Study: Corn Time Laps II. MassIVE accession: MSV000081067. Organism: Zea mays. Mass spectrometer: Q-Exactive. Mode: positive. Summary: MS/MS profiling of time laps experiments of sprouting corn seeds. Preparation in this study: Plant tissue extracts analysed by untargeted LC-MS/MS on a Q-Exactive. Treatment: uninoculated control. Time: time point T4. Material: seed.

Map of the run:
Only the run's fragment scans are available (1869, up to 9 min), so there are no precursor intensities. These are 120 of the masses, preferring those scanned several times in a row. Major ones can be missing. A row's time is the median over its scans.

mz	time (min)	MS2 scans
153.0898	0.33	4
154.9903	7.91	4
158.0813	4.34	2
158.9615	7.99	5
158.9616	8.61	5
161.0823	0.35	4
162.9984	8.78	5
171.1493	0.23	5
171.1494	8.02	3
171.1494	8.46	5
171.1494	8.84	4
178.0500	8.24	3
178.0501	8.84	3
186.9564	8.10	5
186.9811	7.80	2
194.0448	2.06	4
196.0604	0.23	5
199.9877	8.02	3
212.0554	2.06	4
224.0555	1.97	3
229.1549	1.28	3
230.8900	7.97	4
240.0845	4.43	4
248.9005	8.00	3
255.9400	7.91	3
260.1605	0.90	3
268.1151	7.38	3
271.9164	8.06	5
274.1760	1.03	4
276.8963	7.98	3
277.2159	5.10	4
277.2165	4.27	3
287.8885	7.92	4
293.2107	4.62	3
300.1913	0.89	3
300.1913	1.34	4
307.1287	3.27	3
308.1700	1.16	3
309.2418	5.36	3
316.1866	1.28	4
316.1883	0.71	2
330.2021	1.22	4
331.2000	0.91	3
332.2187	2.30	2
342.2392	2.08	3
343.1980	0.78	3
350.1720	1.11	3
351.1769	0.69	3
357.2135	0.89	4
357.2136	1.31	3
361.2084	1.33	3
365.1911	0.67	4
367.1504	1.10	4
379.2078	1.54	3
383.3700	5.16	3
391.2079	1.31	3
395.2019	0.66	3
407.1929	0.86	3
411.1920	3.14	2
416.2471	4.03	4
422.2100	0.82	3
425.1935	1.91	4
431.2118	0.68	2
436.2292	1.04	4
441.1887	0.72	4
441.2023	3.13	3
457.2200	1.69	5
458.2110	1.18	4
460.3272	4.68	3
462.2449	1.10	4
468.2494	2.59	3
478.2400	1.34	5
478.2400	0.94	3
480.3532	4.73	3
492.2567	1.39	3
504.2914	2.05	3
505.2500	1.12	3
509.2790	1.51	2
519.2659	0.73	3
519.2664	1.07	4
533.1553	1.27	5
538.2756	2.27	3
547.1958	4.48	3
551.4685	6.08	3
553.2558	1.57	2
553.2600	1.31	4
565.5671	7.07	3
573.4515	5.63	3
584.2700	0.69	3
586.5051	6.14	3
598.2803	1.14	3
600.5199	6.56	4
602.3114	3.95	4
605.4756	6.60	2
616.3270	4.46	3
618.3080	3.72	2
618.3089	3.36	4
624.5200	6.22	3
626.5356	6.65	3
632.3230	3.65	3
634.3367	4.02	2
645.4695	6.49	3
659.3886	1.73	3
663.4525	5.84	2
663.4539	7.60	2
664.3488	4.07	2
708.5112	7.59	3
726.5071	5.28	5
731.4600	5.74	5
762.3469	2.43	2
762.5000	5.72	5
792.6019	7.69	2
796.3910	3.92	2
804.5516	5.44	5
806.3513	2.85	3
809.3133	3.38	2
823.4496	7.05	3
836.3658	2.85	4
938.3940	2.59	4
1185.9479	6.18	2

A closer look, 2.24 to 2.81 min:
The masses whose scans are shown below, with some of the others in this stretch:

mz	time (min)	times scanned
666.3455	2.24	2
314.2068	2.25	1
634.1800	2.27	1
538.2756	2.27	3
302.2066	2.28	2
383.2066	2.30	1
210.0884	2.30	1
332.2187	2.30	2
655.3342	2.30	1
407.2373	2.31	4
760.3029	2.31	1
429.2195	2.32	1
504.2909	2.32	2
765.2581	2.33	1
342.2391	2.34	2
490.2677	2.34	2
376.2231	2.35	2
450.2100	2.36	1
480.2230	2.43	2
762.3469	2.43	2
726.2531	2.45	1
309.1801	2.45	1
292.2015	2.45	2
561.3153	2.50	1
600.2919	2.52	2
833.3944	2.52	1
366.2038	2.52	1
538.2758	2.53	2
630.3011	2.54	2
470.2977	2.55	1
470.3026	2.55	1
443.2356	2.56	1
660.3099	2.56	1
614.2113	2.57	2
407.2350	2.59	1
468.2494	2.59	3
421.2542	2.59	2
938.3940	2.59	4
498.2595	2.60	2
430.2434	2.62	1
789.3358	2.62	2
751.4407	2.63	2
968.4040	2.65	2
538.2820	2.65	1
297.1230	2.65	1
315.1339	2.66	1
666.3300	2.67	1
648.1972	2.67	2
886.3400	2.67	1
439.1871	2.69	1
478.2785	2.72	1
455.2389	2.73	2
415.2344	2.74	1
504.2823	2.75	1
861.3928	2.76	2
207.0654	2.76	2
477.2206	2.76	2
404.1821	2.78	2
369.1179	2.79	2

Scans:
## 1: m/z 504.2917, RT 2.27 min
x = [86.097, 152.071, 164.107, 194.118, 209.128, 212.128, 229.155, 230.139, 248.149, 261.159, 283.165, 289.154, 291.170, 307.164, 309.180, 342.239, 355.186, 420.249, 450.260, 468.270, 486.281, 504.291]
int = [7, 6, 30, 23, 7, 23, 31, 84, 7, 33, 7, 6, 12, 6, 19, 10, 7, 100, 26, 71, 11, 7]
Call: Ion formula probably C23H42N3O9+. Confidence 0.56.

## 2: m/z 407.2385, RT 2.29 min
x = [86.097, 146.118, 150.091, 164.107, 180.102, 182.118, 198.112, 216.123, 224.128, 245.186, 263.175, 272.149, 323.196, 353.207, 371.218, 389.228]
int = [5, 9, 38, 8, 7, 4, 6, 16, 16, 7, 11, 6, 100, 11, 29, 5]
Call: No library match. Tentative formulas, best first: C18H35N2O8+, score 0.68. The first would be C18H34N2O8 as [M+H]+. If C18H35N2O8+: assigned ions: 371.218 C18H31N2O6+, 323.196 C17H27N2O4+, 216.123 C10H18NO4+, 150.091 C9H12NO+. Losses from the precursor: 2 H2O to 371.218, 3 H2O to 353.207.

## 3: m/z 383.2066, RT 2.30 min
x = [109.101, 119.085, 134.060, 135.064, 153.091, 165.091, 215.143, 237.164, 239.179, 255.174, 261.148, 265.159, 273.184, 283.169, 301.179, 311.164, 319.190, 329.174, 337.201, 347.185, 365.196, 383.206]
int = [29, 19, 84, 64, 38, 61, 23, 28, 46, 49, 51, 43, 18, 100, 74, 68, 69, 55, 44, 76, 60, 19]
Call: C20H31O7+; most likely C20H30O7 as [M+H]+. No structure assigned. Confidence 0.77.

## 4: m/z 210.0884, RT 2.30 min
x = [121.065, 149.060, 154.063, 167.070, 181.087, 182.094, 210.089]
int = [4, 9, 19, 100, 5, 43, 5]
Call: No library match. Tentative formulas, best first: C7H17NO4P+, score 0.53. Losses from the precursor: CO to 182.094.

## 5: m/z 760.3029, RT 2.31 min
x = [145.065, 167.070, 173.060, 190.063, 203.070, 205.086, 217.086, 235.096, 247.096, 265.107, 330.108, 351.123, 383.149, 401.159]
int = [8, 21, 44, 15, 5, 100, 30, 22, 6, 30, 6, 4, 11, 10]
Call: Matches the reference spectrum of Eleutheroside E. Formula C34H46O18, ion [M+NH4]+, structure COc1cc(C2OCC3C(c4cc(OC)c(OC5OC(CO)C(O)C(O)C5O)c(OC)c4)OCC23)cc(OC)c1OC1OC(CO)C(O)C(O)C1O. Stereochemistry is not determined. (Lignan glycosides)

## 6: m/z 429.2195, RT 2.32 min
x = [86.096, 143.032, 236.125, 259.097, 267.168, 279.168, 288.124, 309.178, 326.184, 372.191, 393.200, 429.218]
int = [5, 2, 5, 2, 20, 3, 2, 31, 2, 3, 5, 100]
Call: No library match. No formula scored well. Losses from the precursor: 2 H2O to 393.200, C6H10O5 to 267.168. Small ions: 86.096 C5H12N+. Often a marker: 86.096 (leucine or isoleucine immonium); isomers are possible.

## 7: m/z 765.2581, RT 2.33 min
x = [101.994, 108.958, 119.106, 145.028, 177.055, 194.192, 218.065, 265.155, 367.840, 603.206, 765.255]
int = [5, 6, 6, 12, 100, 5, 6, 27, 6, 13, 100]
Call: Comes out with scan 5, and the two masses fit one molecule, C34H46O18, as [M+NH4]+ there and [M+Na]+ here. [M+Na]+ of C34H46O18; probably Eleutheroside E, COc1cc(C2OCC3C(c4cc(OC)c(OC5OC(CO)C(O)C(O)C5O)c(OC)c4)OCC23)cc(OC)c1OC1OC(CO)C(O)C(O)C1O or a near isomer. Confidence 0.77. Likely class: Lignan glycosides. This ion alone may not settle the call.

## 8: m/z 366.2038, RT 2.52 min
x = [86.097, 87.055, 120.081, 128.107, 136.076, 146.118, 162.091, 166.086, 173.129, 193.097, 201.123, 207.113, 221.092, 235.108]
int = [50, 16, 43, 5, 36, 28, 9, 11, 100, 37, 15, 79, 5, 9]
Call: [M+H]+ of C18H27N3O5; a weak lead is Ser-Leu-Phe, CC(C)CC(NC(=O)C(N)CO)C(=O)NC(Cc1ccccc1)C(=O)O or something close to it. Confidence 0.52. Likely class: Polypeptides.
Structure candidates for C18H27N3O5 [M+H]+, most likely first: Ser-Leu-Phe, CC(C)CC(NC(=O)C(N)CO)C(=O)NC(Cc1ccccc1)C(=O)O: 0.25 | Ser-Ile-Phe, CCC(C)C(NC(=O)C(N)CO)C(=O)NC(Cc1ccccc1)C(=O)O: 0.07 | something else: 0.68

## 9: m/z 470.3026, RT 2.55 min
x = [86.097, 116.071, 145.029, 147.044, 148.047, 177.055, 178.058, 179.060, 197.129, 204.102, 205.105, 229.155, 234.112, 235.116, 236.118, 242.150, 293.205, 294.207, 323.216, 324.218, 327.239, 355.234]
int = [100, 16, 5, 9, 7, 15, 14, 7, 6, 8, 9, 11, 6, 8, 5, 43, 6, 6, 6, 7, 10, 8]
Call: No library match. No formula scored well. Small ions: 116.071 C5H10NO2+, 86.097 C5H12N+. Often a marker: 86.097 (leucine or isoleucine immonium); isomers are possible.

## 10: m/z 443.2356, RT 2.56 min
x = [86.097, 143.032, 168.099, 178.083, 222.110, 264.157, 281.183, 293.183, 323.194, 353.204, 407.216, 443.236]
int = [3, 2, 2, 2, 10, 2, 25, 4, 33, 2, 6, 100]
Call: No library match. No formula scored well. Losses from the precursor: 2 H2O to 407.216, C6H10O5 to 281.183. Small ions: 86.097 C5H12N+.

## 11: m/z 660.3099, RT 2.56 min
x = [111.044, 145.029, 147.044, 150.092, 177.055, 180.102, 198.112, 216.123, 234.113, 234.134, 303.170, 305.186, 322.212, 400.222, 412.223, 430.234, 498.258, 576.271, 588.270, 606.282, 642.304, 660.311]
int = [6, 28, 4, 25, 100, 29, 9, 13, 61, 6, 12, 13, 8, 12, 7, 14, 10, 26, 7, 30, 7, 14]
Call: Assigned product ions: 234.113 C13H16NO3+, 177.055 C10H9O3+. C33H46N3O11+; most likely C33H45N3O11 as [M+H]+. No structure assigned. Confidence 0.75.
Structure candidates for C33H45N3O11 [M+H]+, most likely first: COc1cc(C=CC(=O)NCCCN(CCCCNCC(=O)C(O)C(O)C(O)CO)C(=O)C=Cc2ccc(O)c(OC)c2)ccc1O (in silico): 0.13 | something else: 0.87

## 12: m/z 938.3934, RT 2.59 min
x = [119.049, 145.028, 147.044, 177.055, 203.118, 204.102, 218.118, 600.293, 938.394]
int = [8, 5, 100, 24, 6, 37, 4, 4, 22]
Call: Ion formula probably C47H60N3O17+. Confidence 0.50.

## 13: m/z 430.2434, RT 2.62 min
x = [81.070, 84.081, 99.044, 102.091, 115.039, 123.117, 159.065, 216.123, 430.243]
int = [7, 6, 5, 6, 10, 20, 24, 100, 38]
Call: Peaks explained: 216.123 C10H18NO4+, 159.065 C7H11O4+, 123.117 C9H15+, 115.039 C5H7O3+, 102.091 C5H12NO+, 81.070 C6H9+. [M+H]+ of C21H35NO8, probably COC(=O)CCC(=O)OCCN1C(C)(C)CC(OC(=O)CCC(=O)OC)CC1(C)C. Confidence 0.78. Likely class: Carboxylic acids and derivatives.
Structure candidates for C21H35NO8 [M+H]+, most likely first: COC(=O)CCC(=O)OCCN1C(C)(C)CC(OC(=O)CCC(=O)OC)CC1(C)C: 0.78 | something else: 0.22

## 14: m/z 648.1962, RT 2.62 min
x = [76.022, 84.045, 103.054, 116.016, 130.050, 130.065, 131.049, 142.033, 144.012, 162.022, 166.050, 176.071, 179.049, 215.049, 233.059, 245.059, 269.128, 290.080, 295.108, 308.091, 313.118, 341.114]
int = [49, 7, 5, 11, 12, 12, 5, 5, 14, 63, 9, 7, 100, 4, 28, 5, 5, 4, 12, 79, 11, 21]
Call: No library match. No formula scored well. Small ions: 130.065 C9H8N+, 130.050 C5H8NO3+, 84.045 C4H6NO+.

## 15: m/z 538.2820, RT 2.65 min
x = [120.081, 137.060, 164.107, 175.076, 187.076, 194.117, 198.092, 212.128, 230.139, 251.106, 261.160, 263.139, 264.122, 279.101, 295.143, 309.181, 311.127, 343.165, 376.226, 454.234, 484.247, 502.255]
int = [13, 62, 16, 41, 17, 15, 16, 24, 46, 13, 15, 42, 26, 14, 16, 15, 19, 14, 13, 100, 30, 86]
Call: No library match. No formula scored well. Small ions: 120.081 C8H10N+.

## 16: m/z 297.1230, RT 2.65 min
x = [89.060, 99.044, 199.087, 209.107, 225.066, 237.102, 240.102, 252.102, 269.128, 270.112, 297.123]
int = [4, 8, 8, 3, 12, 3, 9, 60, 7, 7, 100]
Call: Likely metal adduct ion. Confidence 0.56.

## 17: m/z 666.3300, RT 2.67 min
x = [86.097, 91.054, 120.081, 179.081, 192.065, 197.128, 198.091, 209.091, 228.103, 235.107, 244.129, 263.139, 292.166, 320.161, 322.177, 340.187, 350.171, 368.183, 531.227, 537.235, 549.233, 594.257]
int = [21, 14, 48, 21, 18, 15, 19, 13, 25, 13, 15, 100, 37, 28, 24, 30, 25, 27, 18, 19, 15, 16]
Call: Ion formula probably C31H48N5O11+. Confidence 0.67.

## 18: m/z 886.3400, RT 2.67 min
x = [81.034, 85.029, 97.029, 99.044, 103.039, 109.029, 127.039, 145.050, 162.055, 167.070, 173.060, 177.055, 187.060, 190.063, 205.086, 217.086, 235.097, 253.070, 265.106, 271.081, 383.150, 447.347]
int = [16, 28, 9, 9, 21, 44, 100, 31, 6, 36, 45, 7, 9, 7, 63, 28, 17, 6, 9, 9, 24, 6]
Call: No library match. No formula scored well. Small ions: 109.029 C6H5O2+, 103.039 C4H7O3+, 97.029 C5H5O2+, 85.029 C4H5O2+, 81.034 C5H5O+.

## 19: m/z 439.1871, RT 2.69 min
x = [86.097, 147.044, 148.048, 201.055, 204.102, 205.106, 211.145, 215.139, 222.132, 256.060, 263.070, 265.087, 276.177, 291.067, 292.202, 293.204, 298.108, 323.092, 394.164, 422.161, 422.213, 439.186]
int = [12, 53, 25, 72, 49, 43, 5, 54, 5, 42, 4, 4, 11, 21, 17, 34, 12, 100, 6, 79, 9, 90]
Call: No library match. Tentative formulas, best first: C19H32N2NaO6S+, score 0.39. Losses from the precursor: NH3 to 422.161. Small ions: 86.097 C5H12N+.

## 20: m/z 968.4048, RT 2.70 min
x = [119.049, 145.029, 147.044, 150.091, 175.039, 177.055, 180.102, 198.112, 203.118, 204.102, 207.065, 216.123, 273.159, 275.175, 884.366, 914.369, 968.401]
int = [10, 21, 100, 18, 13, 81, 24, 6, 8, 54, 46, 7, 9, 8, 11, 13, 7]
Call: [2M+NH4]+ of C24H29NO9; a weak lead is COc1cc(C=CC(=O)NCCc2ccc(O)cc2)ccc1OC1OC(CO)C(O)C(O)C1O or something close to it. Confidence 0.51. Likely class: Organooxygen compounds. This ion alone may not settle the call.

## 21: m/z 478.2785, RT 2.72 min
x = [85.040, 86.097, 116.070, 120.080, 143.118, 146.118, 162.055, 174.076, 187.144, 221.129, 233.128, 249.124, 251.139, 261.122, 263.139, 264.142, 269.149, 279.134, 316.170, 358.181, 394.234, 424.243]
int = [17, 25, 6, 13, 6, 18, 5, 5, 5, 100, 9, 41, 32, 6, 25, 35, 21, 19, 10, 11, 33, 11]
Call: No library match. No formula scored well. Small ions: 146.118 C7H16NO2+, 120.080 C8H10N+, 116.070 C5H10NO2+, 86.097 C5H12N+, 85.040 C3H5N2O+. Often a marker: 86.097 (leucine or isoleucine immonium); isomers are possible.

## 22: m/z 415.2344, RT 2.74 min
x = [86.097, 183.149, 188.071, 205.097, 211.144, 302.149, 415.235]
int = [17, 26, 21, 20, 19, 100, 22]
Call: C22H31N4O4+; most likely C22H30N4O4 as [M+H]+. No structure assigned. Confidence 0.98. Likely class: Carboxylic acids and derivatives.
Structure candidates for C22H30N4O4 [M+H]+, most likely first: CC(C)CC(N)C(=O)N1CCCC1C(=O)NC(Cc1c[nH]c2ccccc12)C(=O)O: 0.11 | CCC(C)C(N)C(=O)N1CCCC1C(=O)NC(Cc1c[nH]c2ccccc12)C(=O)O: 0.06 | something else: 0.83

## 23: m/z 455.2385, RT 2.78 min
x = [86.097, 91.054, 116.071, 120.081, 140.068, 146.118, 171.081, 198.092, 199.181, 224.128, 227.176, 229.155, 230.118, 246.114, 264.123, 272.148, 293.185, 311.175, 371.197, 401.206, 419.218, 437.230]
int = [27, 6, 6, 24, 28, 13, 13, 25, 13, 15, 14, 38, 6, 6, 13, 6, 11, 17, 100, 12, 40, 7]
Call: Ion formula probably C22H35N2O8+. This scan alone may not settle the call. Confidence 0.73.

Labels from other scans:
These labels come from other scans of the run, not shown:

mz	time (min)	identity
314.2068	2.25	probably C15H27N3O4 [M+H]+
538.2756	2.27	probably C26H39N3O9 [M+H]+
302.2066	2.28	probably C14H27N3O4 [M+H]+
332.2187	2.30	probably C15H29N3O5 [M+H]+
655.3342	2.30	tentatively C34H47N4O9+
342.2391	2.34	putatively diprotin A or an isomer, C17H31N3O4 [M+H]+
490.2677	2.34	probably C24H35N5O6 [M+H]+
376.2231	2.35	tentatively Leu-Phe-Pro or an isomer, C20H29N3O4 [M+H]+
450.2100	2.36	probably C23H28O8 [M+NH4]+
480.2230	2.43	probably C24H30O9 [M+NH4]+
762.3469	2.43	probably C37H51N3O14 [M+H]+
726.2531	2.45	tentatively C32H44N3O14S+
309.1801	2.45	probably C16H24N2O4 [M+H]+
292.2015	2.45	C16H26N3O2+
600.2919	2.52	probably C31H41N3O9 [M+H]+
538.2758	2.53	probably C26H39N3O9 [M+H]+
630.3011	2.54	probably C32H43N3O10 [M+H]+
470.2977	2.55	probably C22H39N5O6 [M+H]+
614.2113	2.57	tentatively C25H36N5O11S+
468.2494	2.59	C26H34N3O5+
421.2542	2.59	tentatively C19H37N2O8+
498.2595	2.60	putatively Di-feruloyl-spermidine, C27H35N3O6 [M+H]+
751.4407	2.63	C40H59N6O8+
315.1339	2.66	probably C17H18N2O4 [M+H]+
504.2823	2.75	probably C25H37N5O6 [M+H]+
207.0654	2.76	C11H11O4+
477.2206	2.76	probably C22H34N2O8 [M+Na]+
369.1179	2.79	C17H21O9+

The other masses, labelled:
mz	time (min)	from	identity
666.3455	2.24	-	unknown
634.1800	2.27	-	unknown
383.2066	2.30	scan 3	probably C20H30O7 [M+H]+
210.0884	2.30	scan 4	unknown
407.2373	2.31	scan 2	unknown
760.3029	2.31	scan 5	putatively Eleutheroside E or an isomer, C34H46O18 [M+NH4]+
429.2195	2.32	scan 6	unknown
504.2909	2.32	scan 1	tentatively C23H42N3O9+
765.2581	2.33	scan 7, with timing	probably [M+Na]+ of the molecule that gives 760.3029 (putatively Eleutheroside E or an isomer)
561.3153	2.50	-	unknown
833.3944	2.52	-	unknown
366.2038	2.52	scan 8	tentatively Ser-Leu-Phe or an isomer, C18H27N3O5 [M+H]+
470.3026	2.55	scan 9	unknown
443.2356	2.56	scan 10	unknown
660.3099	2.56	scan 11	probably C33H45N3O11 [M+H]+
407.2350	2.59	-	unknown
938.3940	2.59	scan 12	tentatively C47H60N3O17+
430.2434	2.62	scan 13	likely COC(=O)CCC(=O)OCCN1C(C)(C)CC(OC(=O)CCC(=O)OC)CC1(C)C, C21H35NO8 [M+H]+, usually a lab contaminant
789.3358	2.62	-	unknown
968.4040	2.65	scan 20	tentatively COc1cc(C=CC(=O)NCCc2ccc(O)cc2)ccc1OC1OC(CO)C(O)C(O)C1O or an isomer, C24H29NO9 [2M+NH4]+
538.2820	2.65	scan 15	unknown
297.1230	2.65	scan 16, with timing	probably [M+H-H2O]+ of the molecule that gives 315.1339 (C17H18N2O4)
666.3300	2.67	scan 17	tentatively C31H48N5O11+
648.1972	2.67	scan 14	unknown
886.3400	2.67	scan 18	unknown
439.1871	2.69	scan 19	unknown
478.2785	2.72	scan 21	unknown
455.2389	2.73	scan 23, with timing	probably [M+H]+ of the molecule that gives 477.2206 (C22H34N2O8)
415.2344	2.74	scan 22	probably C22H30N4O4 [M+H]+
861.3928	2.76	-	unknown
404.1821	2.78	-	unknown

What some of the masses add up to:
- At 2.31 min, 2 masses probably come from one molecule, putatively Eleutheroside E or an isomer (C34H46O18): 760.3029 [M+NH4]+ and 765.2581 [M+Na]+.
- At 2.66 min, 2 masses probably come from one molecule, C17H18N2O4: 315.1339 [M+H]+ and 297.1230 [M+H-H2O]+.
- At 2.76 min, 2 masses probably come from one molecule, C22H34N2O8: 477.2206 [M+Na]+ and 455.2389 [M+H]+.